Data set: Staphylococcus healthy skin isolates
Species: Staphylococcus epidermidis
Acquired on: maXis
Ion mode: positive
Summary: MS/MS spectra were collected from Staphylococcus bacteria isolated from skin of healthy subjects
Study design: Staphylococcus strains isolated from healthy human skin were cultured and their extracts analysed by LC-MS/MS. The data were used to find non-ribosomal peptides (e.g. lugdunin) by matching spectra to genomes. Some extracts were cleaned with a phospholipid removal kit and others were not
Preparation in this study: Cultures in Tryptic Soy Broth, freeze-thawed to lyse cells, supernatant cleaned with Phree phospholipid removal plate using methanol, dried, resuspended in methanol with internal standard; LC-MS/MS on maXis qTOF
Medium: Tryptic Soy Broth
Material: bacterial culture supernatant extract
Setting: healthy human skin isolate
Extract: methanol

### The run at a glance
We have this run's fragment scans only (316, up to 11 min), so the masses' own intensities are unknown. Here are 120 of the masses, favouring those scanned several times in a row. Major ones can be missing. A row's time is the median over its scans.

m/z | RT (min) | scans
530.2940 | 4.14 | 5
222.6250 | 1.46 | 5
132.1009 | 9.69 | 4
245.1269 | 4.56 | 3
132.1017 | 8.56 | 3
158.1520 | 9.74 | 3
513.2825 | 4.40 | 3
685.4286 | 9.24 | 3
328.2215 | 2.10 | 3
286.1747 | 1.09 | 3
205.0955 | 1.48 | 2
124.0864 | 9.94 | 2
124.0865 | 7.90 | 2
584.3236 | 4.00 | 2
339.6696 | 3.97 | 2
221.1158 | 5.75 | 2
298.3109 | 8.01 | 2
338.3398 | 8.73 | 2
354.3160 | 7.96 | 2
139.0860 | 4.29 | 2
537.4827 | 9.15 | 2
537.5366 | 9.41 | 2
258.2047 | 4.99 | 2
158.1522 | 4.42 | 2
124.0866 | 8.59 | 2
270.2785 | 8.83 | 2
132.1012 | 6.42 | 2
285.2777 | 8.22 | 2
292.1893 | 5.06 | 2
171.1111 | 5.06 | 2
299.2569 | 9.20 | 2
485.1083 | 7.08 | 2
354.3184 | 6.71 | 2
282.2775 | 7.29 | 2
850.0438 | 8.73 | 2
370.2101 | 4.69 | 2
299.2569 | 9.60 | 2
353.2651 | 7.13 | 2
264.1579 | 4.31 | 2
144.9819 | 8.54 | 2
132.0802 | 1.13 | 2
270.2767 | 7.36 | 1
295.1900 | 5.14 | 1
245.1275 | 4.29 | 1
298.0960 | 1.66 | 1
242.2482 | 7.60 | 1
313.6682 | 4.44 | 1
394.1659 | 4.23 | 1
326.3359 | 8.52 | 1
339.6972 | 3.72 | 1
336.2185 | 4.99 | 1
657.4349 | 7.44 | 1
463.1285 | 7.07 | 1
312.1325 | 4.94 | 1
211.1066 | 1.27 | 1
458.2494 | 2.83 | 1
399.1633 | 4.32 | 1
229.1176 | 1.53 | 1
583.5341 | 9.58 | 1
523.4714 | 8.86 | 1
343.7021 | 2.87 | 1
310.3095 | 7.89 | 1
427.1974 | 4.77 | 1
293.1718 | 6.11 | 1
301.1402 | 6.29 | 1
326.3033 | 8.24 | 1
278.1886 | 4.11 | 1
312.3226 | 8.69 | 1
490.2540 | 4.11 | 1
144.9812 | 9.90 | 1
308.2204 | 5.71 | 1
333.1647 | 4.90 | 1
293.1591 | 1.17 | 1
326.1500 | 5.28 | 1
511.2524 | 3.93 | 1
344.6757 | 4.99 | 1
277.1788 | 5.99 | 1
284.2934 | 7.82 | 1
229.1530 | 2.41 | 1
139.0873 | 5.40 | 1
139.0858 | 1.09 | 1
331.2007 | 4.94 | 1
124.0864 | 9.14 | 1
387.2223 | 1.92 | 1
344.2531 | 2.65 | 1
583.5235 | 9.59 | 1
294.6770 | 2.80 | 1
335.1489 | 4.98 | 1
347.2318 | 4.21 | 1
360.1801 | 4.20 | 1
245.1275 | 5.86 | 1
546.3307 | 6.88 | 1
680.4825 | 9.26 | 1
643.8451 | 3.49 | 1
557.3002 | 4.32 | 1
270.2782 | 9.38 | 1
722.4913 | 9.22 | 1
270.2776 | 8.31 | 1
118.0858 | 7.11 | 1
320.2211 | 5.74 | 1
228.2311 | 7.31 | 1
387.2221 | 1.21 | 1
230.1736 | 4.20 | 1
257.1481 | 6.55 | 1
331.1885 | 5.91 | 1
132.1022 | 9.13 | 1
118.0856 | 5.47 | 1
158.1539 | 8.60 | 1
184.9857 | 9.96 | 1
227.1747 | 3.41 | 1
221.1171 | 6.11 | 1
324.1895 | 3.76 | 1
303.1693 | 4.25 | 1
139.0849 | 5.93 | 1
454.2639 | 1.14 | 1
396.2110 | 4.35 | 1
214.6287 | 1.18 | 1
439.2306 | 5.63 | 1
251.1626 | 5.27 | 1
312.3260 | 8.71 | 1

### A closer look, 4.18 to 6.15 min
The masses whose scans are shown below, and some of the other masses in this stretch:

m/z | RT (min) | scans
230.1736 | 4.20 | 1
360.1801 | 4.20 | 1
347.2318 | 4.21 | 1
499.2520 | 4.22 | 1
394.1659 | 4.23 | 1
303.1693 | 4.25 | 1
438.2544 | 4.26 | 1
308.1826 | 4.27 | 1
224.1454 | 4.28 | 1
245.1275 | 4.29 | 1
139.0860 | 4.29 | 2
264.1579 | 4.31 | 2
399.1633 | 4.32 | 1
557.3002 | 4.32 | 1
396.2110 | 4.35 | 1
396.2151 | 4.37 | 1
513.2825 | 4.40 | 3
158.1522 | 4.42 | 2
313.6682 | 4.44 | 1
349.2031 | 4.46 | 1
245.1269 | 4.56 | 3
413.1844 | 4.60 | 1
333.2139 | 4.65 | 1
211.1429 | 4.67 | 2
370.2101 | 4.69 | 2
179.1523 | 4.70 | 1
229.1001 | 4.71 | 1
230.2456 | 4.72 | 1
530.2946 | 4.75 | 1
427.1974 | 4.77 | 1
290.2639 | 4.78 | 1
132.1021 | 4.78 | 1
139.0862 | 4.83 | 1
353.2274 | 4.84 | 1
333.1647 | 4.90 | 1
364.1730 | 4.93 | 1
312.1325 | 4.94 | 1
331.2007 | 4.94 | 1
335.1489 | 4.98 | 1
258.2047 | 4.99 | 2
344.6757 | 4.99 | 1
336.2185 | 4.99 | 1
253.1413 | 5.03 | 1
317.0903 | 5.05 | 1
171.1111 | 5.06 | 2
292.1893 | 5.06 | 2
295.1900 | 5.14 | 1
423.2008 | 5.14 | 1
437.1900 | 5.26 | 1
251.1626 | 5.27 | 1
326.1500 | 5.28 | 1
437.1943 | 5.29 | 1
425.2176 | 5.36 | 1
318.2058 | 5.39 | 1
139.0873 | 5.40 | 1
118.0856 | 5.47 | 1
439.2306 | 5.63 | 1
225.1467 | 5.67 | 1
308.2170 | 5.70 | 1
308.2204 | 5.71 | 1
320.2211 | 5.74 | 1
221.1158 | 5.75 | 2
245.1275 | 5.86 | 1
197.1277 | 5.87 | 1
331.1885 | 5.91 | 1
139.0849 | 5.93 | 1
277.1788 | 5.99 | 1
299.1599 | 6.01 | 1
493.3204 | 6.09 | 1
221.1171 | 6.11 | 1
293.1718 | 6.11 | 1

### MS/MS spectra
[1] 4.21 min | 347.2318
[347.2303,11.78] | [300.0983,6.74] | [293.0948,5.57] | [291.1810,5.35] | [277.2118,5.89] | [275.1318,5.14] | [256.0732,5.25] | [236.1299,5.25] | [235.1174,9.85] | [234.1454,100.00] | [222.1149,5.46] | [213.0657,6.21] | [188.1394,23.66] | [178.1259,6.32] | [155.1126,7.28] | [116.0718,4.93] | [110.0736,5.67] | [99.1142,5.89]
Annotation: The ion is C20H31N2O3+. This scan alone may not settle the call. Much of the strong signal is not assigned to this ion.

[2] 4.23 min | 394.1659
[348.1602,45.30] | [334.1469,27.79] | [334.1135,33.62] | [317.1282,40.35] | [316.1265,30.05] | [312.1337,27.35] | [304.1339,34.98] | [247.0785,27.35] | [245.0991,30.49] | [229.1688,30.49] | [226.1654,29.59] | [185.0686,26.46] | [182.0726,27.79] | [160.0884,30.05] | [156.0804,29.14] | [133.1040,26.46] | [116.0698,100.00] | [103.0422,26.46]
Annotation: Precursor loses CH2O2 to 348.1602, C2H4O2 to 334.1469. Low-mass fragments fit 116.0698 C5H10NO2+. Ranked ion formulas (unconfirmed): C20H28NO5S+ 0.35. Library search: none.

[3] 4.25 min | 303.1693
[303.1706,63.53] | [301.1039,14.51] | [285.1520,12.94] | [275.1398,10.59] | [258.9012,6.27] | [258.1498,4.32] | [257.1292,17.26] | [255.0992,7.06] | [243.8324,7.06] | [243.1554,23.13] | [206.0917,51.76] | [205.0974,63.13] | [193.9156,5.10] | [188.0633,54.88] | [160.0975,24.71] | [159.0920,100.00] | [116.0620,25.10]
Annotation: Precursor loses C2H4 to 275.1398, C2H6O to 257.1292. Ion C17H23N2O3+, likely [M+H]+ of C17H22N2O3; structure open. This scan alone may not settle the call.
Structure candidates for C17H22N2O3 [M+H]+, most likely first:
  3-(1H-indol-3-yl)-2-(4-methylpentanoylamino)propanoic acid, CC(C)CCC(=O)NC(Cc1c[nH]c2ccccc12)C(=O)O (in silico) (5%)
  2-(hexanoylamino)-3-(1H-indol-3-yl)propanoic acid, CCCCCC(=O)NC(Cc1c[nH]c2ccccc12)C(=O)O (in silico) (3%)
  3-(1H-indol-3-yl)-2-(3-methylpentanoylamino)propanoic acid, CCC(C)CC(=O)NC(Cc1c[nH]c2ccccc12)C(=O)O (3%)
  other (89%)

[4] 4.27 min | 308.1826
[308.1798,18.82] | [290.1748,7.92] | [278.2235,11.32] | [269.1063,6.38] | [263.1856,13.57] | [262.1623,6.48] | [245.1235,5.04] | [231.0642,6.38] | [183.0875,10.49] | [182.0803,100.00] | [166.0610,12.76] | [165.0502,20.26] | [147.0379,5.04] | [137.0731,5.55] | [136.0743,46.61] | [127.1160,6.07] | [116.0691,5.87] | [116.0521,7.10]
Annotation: Assigned ions: 290.1748 C17H24NO3+, 182.0803 C9H12NO3+, 136.0743 C8H10NO+, 116.0691 C5H10NO2+. [M+H]+ of C17H25NO4; probably Tyr-C8:0, CCCCCCCC(=O)NC(Cc1ccc(O)cc1)C(=O)O or a near isomer. Likely class: Carboxylic acids and derivatives.
Structure candidates for C17H25NO4 [M+H]+, most likely first:
  Tyr-C8:0, CCCCCCCC(=O)NC(Cc1ccc(O)cc1)C(=O)O (43%)
  other (57%)

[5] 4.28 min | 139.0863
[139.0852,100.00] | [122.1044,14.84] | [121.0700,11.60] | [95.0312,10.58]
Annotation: Best ion formula, uncertain: C7H11N2O+.

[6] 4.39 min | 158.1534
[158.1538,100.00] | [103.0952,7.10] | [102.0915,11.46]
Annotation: Precursor loses C4H8 to 102.0915. Ion C9H20NO+, likely [M+H]+ of C9H19NO; structure open.

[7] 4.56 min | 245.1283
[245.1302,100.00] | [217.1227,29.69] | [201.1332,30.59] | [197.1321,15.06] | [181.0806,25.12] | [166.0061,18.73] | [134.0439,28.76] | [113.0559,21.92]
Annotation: Best ion formula, uncertain: C14H17N2O2+. This scan alone may not settle the call.

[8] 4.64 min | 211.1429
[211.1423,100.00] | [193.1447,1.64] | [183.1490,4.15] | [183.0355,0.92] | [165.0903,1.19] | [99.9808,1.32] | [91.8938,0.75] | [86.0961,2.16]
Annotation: Precursor loses CO to 183.1490. Fragments: 183.1490 C10H19N2O+, 86.0961 C5H12N+. Ion C11H19N2O2+, likely [M+H]+ of C11H18N2O2; structure open. Likely class: Carboxylic acids and derivatives.
Structure candidates for C11H18N2O2 [M+H]+, most likely first:
  Cyclo(proline-leucine), CC(C)CC1NC(=O)C2CCCN2C1=O (35%)
  other (65%)

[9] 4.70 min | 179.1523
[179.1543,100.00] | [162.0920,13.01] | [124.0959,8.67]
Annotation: Best ion formula, uncertain: C11H19N2+. This scan alone may not settle the call.

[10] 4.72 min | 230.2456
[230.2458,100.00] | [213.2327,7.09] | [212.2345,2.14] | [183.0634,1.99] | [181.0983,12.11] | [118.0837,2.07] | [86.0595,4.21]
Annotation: Precursor loses H2O to 212.2345. Best ion formula, uncertain: C14H32NO+. This scan alone may not settle the call.

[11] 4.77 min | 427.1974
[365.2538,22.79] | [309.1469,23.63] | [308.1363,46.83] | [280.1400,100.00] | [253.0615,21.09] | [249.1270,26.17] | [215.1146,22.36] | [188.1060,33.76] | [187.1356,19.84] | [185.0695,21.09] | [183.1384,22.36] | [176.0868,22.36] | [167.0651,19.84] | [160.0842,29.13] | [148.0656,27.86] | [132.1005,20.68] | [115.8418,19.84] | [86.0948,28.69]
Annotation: Ion C22H27N4O5+, likely [M+H]+ of C22H26N4O5; structure open. This scan alone may not settle the call.
Structure candidates for C22H26N4O5 [M+H]+, most likely first:
  CC(C)CC(NC(=O)c1cc2c(cn1)[nH]c1ccccc12)C(=O)NC(C(=O)O)C(C)O (5%)
  CCC(C)C(NC(=O)c1cc2c(cn1)[nH]c1ccccc12)C(=O)NC(C(=O)O)C(C)O (5%)
  other (90%)

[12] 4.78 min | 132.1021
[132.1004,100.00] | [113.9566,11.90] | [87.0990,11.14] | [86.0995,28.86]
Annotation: The ion is C6H14NO2+.

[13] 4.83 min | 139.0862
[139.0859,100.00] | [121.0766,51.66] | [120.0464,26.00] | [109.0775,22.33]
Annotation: Precursor loses H2O to 121.0766. Peaks explained: 121.0766 C7H9N2+, 109.0775 C6H9N2+. Best ion formula, uncertain: C7H11N2O+.

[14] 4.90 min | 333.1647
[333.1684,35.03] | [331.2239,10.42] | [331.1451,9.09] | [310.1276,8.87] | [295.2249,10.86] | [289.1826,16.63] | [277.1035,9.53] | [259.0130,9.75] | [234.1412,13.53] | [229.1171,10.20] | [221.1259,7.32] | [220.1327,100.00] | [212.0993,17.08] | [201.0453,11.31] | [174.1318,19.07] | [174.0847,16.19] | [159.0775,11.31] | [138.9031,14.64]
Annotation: Best ion formula, uncertain: C17H26NaO5+. Another ion of the same compound would help confirm this.

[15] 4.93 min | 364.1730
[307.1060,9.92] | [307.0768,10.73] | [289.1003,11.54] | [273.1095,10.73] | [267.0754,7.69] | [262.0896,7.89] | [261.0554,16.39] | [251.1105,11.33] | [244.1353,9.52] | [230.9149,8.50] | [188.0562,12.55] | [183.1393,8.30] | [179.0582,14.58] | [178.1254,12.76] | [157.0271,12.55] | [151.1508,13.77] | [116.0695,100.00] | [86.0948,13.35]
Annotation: Precursor loses C3H9NO2 to 273.1095. Low-mass fragments fit 116.0695 C5H10NO2+, 86.0948 C5H12N+. No formula scored well. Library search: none.

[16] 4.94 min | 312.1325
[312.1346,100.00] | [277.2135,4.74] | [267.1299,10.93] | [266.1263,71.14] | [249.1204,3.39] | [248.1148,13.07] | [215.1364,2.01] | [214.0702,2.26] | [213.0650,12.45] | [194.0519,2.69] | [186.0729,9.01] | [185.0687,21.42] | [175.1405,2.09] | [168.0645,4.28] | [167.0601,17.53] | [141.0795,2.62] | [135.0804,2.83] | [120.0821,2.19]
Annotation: Precursor loses CH2O2 to 266.1263, CH2O2 + H2O to 248.1148. Peaks explained: 266.1263 C16H16N3O+, 185.0687 C11H9N2O+. Ion C17H18N3O3+, likely [M+H]+ of C17H17N3O3; structure open.
Structure candidates for C17H17N3O3 [M+H]+, most likely first:
  CC(C)C(NC(=O)c1nccc2c1[nH]c1ccccc12)C(=O)O (in silico) (9%)
  CC(C)C(NC(=O)c1cc2c(cn1)[nH]c1ccccc12)C(=O)O (5%)
  other (86%)

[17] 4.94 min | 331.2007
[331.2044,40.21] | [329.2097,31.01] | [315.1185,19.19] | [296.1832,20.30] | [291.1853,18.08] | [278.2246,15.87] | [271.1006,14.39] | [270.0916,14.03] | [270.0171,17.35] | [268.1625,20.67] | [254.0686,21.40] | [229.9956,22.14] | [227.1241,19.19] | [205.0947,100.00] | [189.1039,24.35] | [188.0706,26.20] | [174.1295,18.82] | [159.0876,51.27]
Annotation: Fragments: 205.0947 C11H13N2O2+, 189.1039 C11H13N2O+, 188.0706 C11H10NO2+. [M+H]+ of C19H26N2O3; probably Trp-C8:0, CCCCCCCC(=O)NC(Cc1c[nH]c2ccccc12)C(=O)O or a near isomer.
Structure candidates for C19H26N2O3 [M+H]+, most likely first:
  Trp-C8:0, CCCCCCCC(=O)NC(Cc1c[nH]c2ccccc12)C(=O)O (36%)
  3-(1H-indol-3-yl)-2-(2-propylpentanoylamino)propanoic acid, CCCC(CCC)C(=O)NC(Cc1c[nH]c2ccccc12)C(=O)O (8%)
  CCC(CC(=O)NC(Cc1c[nH]c2ccccc12)C(=O)O)C(C)C (6%)
  other (50%)

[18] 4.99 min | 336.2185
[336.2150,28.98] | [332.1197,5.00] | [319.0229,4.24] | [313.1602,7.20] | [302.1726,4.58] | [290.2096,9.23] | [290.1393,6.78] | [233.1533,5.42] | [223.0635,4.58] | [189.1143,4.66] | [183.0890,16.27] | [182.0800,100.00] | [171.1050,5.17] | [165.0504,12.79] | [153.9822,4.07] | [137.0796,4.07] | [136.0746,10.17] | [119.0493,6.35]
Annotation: Assigned product ions: 290.2096 C18H28NO2+, 182.0800 C9H12NO3+, 136.0746 C8H10NO+, 119.0493 C8H7O+. [M+H]+ of C19H29NO4; probably C10:0 N-Acyl Tyrosine, CCCCCCCCCC(=O)NC(Cc1ccc(O)cc1)C(=O)O or a near isomer. Likely class: Carboxylic acids and derivatives.
Structure candidates for C19H29NO4 [M+H]+, most likely first:
  C10:0 N-Acyl Tyrosine, CCCCCCCCCC(=O)NC(Cc1ccc(O)cc1)C(=O)O (32%)
  other (68%)

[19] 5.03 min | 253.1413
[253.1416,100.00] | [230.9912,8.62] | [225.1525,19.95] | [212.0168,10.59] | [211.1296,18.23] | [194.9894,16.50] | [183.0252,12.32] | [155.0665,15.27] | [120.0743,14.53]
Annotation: Precursor loses C2H2O to 211.1296. Best ion formula, uncertain: C14H21O4+. This scan alone may not settle the call.

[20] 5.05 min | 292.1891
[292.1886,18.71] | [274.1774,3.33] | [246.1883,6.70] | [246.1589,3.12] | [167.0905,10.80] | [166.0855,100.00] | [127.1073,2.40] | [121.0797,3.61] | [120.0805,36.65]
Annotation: Fragments: 166.0855 C9H12NO2+, 120.0805 C8H10N+. [M+H]+ of C17H25NO3; best candidate, uncertain: Phe-C8:0, CCCCCCCC(=O)NC(Cc1ccccc1)C(=O)O. Likely class: Carboxylic acids and derivatives.
Structure candidates for C17H25NO3 [M+H]+, most likely first:
  Phe-C8:0, CCCCCCCC(=O)NC(Cc1ccccc1)C(=O)O (54%)
  other (46%)

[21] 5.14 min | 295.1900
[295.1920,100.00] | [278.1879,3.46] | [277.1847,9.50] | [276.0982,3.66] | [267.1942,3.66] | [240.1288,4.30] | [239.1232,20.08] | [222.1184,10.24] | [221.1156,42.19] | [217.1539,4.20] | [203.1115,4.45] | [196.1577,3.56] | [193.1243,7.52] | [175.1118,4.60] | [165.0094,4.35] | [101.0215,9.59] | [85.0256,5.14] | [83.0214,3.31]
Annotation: Fragment formulas: 267.1942 C16H27O3+, 221.1156 C13H17O3+, 193.1243 C12H17O2+, 175.1118 C12H15O+, 101.0215 C4H5O3+. Ion C17H27O4+, likely [M+H]+ of C17H26O4; structure open.

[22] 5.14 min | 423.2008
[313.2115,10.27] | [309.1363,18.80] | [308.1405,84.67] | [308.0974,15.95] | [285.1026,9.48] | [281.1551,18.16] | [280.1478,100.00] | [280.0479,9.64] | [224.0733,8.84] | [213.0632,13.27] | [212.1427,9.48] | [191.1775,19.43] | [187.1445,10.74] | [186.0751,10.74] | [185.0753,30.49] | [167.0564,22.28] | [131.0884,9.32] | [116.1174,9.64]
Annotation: Ion C23H27N4O4+, likely [M+H]+ of C23H26N4O4; structure open. Likely class: Carboxylic acids and derivatives. This scan alone may not settle the call.
Structure candidates for C23H26N4O4 [M+H]+, most likely first:
  CCC(C)C(NC(=O)c1cc2c(cn1)[nH]c1ccccc12)C(=O)N1CCCC1C(=O)O (15%)
  CC(C)CC(NC(=O)c1cc2c(cn1)[nH]c1ccccc12)C(=O)N1CCCC1C(=O)O (12%)
  other (73%)

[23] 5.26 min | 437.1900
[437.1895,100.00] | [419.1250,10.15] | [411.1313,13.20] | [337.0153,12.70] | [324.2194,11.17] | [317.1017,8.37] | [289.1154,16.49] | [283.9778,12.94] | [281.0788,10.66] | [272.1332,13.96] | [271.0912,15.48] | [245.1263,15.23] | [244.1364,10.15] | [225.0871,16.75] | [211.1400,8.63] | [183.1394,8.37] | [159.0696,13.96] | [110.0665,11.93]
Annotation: Best ion formula, uncertain: C24H30NaO6+. Another ion of the same compound would help confirm this.

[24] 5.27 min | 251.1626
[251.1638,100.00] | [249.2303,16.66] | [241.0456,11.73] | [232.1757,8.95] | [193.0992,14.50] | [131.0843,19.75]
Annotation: Best ion formula, uncertain: C15H23O3+. This scan alone may not settle the call.

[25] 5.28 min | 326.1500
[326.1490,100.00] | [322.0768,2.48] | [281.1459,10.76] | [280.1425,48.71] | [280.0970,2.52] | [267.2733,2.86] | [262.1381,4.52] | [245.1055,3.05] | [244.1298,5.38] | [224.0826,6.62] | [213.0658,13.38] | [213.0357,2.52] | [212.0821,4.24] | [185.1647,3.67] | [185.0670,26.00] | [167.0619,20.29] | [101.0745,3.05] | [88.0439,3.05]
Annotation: Precursor loses CH2O2 to 280.1425. Ion C18H20N3O3+, likely [M+H]+ of C18H19N3O3; structure open. This scan alone may not settle the call.

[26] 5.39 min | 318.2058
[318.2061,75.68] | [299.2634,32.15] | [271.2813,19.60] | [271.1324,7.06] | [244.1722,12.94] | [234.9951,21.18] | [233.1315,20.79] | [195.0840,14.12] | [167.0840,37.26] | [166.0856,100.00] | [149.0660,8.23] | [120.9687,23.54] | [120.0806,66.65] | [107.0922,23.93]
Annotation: Assigned ions: 233.1315 C18H17+, 167.0840 C13H11+, 166.0856 C9H12NO2+, 120.0806 C8H10N+. Best ion formula, uncertain: C19H28NO3+. Likely class: Carboxylic acids and derivatives.

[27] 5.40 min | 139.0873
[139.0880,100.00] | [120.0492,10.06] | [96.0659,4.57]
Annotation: Best ion formula, uncertain: C7H11N2O+. This scan alone may not settle the call.

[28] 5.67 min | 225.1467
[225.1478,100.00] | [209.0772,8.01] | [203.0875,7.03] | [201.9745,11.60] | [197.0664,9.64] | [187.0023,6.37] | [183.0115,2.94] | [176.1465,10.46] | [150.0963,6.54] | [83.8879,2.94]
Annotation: Best ion formula, uncertain: C13H21O3+. This scan alone may not settle the call.

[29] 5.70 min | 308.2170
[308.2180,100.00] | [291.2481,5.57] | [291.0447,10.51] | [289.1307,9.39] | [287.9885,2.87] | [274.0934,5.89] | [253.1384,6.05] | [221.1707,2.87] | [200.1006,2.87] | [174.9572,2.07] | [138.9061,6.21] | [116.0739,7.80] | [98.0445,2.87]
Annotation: The ion is C16H31NNaO3+. Another ion of the same compound would help confirm this.

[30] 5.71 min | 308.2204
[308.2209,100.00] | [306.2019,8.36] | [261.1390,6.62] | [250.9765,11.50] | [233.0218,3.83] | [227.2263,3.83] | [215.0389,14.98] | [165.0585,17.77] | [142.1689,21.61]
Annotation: The ion is C16H31NNaO3+. Another ion of the same compound would help confirm this.

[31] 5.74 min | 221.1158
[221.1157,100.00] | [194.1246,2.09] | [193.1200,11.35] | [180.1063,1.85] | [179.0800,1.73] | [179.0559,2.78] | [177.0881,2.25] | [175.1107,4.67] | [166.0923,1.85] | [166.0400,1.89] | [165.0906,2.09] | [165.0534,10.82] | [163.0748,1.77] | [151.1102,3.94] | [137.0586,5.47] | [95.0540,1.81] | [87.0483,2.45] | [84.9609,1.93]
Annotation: Precursor loses CO to 193.1200, CH2O2 to 175.1107, C4H8 to 165.0534. Assigned ions: 193.1200 C12H17O2+, 175.1107 C12H15O+, 165.0534 C9H9O3+, 137.0586 C8H9O2+. Best ion formula, uncertain: C13H17O3+.
Structure candidates for C13H16O3 [M+H]+, most likely first:
  2,3,7,7-tetramethyl-6,8-dihydrochromene-4,5-dione, Cc1oc2c(c(=O)c1C)C(=O)CC(C)(C)C2 (4%)
  7-methoxy-2,2-dimethyl-3,4-dihydrochromene-6-carbaldehyde, COc1cc2c(cc1C=O)CCC(C)(C)O2 (4%)
  4-hydroxy-3-methoxy-5-(3-methylbut-2-enyl)benzaldehyde, COc1cc(C=O)cc(CC=C(C)C)c1O (4%)
  other (88%)

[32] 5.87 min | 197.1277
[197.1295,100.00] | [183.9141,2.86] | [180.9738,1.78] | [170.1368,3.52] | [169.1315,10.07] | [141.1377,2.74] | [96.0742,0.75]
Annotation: Precursor loses CO to 169.1315. Peaks explained: 169.1315 C9H17N2O+, 141.1377 C8H17N2+. Best ion formula, uncertain: C10H17N2O2+.

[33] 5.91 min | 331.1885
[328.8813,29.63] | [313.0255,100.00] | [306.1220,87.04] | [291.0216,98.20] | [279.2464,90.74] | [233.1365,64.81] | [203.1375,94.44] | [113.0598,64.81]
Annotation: The ion is C18H28NaO4+. Another ion of the same compound would help confirm this.

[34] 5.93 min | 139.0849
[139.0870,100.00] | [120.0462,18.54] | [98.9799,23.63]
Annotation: Best ion formula, uncertain: C7H11N2O+. This scan alone may not settle the call.

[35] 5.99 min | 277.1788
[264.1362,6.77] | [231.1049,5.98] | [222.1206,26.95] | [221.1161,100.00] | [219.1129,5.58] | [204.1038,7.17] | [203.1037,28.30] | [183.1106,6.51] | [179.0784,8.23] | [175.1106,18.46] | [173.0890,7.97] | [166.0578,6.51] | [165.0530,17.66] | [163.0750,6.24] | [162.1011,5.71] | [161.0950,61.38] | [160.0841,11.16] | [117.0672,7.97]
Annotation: Precursor loses C4H8 to 221.1161. Peaks explained: 221.1161 C13H17O3+, 175.1106 C12H15O+, 165.0530 C9H9O3+, 161.0950 C11H13O+. Ion C17H25O3+, likely [M+H]+ of C17H24O3; structure open.

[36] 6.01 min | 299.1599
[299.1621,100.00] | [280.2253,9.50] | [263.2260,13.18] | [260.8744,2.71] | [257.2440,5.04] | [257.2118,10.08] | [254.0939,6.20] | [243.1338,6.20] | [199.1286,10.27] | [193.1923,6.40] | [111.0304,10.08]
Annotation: Appears at about the same time as scan 35, and together they fit one molecule, C17H24O3, as [M+H]+ there and [M+Na]+ here. So this ion is probably C17H24NaO3+.

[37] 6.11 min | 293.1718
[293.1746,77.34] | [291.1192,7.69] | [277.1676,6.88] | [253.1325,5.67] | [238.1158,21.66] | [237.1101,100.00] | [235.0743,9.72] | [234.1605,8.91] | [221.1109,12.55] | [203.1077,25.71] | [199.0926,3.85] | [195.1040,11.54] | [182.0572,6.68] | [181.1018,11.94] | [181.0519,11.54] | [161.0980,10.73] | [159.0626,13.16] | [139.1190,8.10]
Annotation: Precursor loses C4H8 to 237.1101. Best ion formula, uncertain: C17H25O4+. This scan alone may not settle the call.

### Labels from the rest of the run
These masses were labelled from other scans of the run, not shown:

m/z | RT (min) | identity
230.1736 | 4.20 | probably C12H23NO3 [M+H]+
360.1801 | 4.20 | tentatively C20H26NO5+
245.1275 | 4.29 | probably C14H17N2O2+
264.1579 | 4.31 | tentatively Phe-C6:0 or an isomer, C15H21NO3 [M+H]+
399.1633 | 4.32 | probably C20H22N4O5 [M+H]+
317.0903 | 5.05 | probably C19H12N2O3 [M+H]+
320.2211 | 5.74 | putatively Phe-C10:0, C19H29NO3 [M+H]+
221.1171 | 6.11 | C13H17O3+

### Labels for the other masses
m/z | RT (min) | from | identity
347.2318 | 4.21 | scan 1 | probably C20H31N2O3+ (the spectrum may be mixed)
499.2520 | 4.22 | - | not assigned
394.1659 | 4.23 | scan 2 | not assigned
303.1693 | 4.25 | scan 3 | probably C17H22N2O3 [M+H]+
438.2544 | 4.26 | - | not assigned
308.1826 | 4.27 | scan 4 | likely Tyr-C8:0 or an isomer, C17H25NO4 [M+H]+
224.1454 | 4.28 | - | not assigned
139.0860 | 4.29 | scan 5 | tentatively C7H11N2O+
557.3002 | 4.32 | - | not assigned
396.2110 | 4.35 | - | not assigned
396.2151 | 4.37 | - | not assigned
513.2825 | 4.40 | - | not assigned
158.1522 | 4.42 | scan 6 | probably C9H19NO [M+H]+
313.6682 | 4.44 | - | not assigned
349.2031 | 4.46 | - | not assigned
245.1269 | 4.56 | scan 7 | tentatively C14H17N2O2+
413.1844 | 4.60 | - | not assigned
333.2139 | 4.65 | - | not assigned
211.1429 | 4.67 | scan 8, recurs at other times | probably C11H18N2O2 [M+H]+ (perhaps background, or a peak's tail)
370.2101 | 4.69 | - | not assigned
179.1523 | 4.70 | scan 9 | tentatively C11H19N2+
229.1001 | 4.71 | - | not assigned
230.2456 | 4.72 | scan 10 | tentatively C14H32NO+
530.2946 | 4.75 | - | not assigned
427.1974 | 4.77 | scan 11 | probably C22H26N4O5 [M+H]+
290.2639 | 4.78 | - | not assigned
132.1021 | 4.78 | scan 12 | probably C6H14NO2+
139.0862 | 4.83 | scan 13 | tentatively C7H11N2O+
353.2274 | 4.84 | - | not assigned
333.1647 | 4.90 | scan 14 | tentatively C17H26NaO5+
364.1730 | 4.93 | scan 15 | not assigned
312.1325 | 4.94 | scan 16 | probably C17H17N3O3 [M+H]+
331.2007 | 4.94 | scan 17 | likely Trp-C8:0 or an isomer, C19H26N2O3 [M+H]+
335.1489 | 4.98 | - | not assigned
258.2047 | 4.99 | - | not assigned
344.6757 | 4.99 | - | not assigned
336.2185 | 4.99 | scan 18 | likely C10:0 N-Acyl Tyrosine or an isomer, C19H29NO4 [M+H]+
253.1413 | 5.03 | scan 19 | tentatively C14H21O4+
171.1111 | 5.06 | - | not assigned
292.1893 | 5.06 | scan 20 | tentatively Phe-C8:0, C17H25NO3 [M+H]+
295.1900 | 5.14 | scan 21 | probably C17H26O4 [M+H]+
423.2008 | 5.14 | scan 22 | probably C23H26N4O4 [M+H]+
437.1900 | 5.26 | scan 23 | tentatively C24H30NaO6+
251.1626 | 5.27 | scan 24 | tentatively C15H23O3+
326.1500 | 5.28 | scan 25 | probably C18H19N3O3 [M+H]+
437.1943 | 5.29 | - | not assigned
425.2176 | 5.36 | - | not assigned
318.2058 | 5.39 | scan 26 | tentatively C19H28NO3+
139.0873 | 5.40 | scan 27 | tentatively C7H11N2O+
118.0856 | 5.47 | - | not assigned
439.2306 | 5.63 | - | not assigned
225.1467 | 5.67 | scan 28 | tentatively C13H21O3+
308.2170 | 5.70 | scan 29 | probably C16H31NNaO3+
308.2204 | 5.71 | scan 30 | probably C16H31NNaO3+
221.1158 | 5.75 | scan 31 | tentatively C13H17O3+
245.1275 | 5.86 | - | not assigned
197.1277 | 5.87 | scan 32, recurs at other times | tentatively C10H17N2O2+ (perhaps background, or a peak's tail)
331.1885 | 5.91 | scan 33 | probably C18H28NaO4+
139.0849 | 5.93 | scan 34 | tentatively C7H11N2O+
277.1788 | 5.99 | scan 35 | probably C17H24O3 [M+H]+
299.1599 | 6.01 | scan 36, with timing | probably [M+Na]+ of the molecule that gives 277.1788 (C17H24O3)
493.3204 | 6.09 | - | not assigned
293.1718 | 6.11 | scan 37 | tentatively C17H25O4+

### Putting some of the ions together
- At 5.99 min, 2 masses probably come from one molecule, C17H24O3: 277.1788 [M+H]+ and 299.1599 [M+Na]+.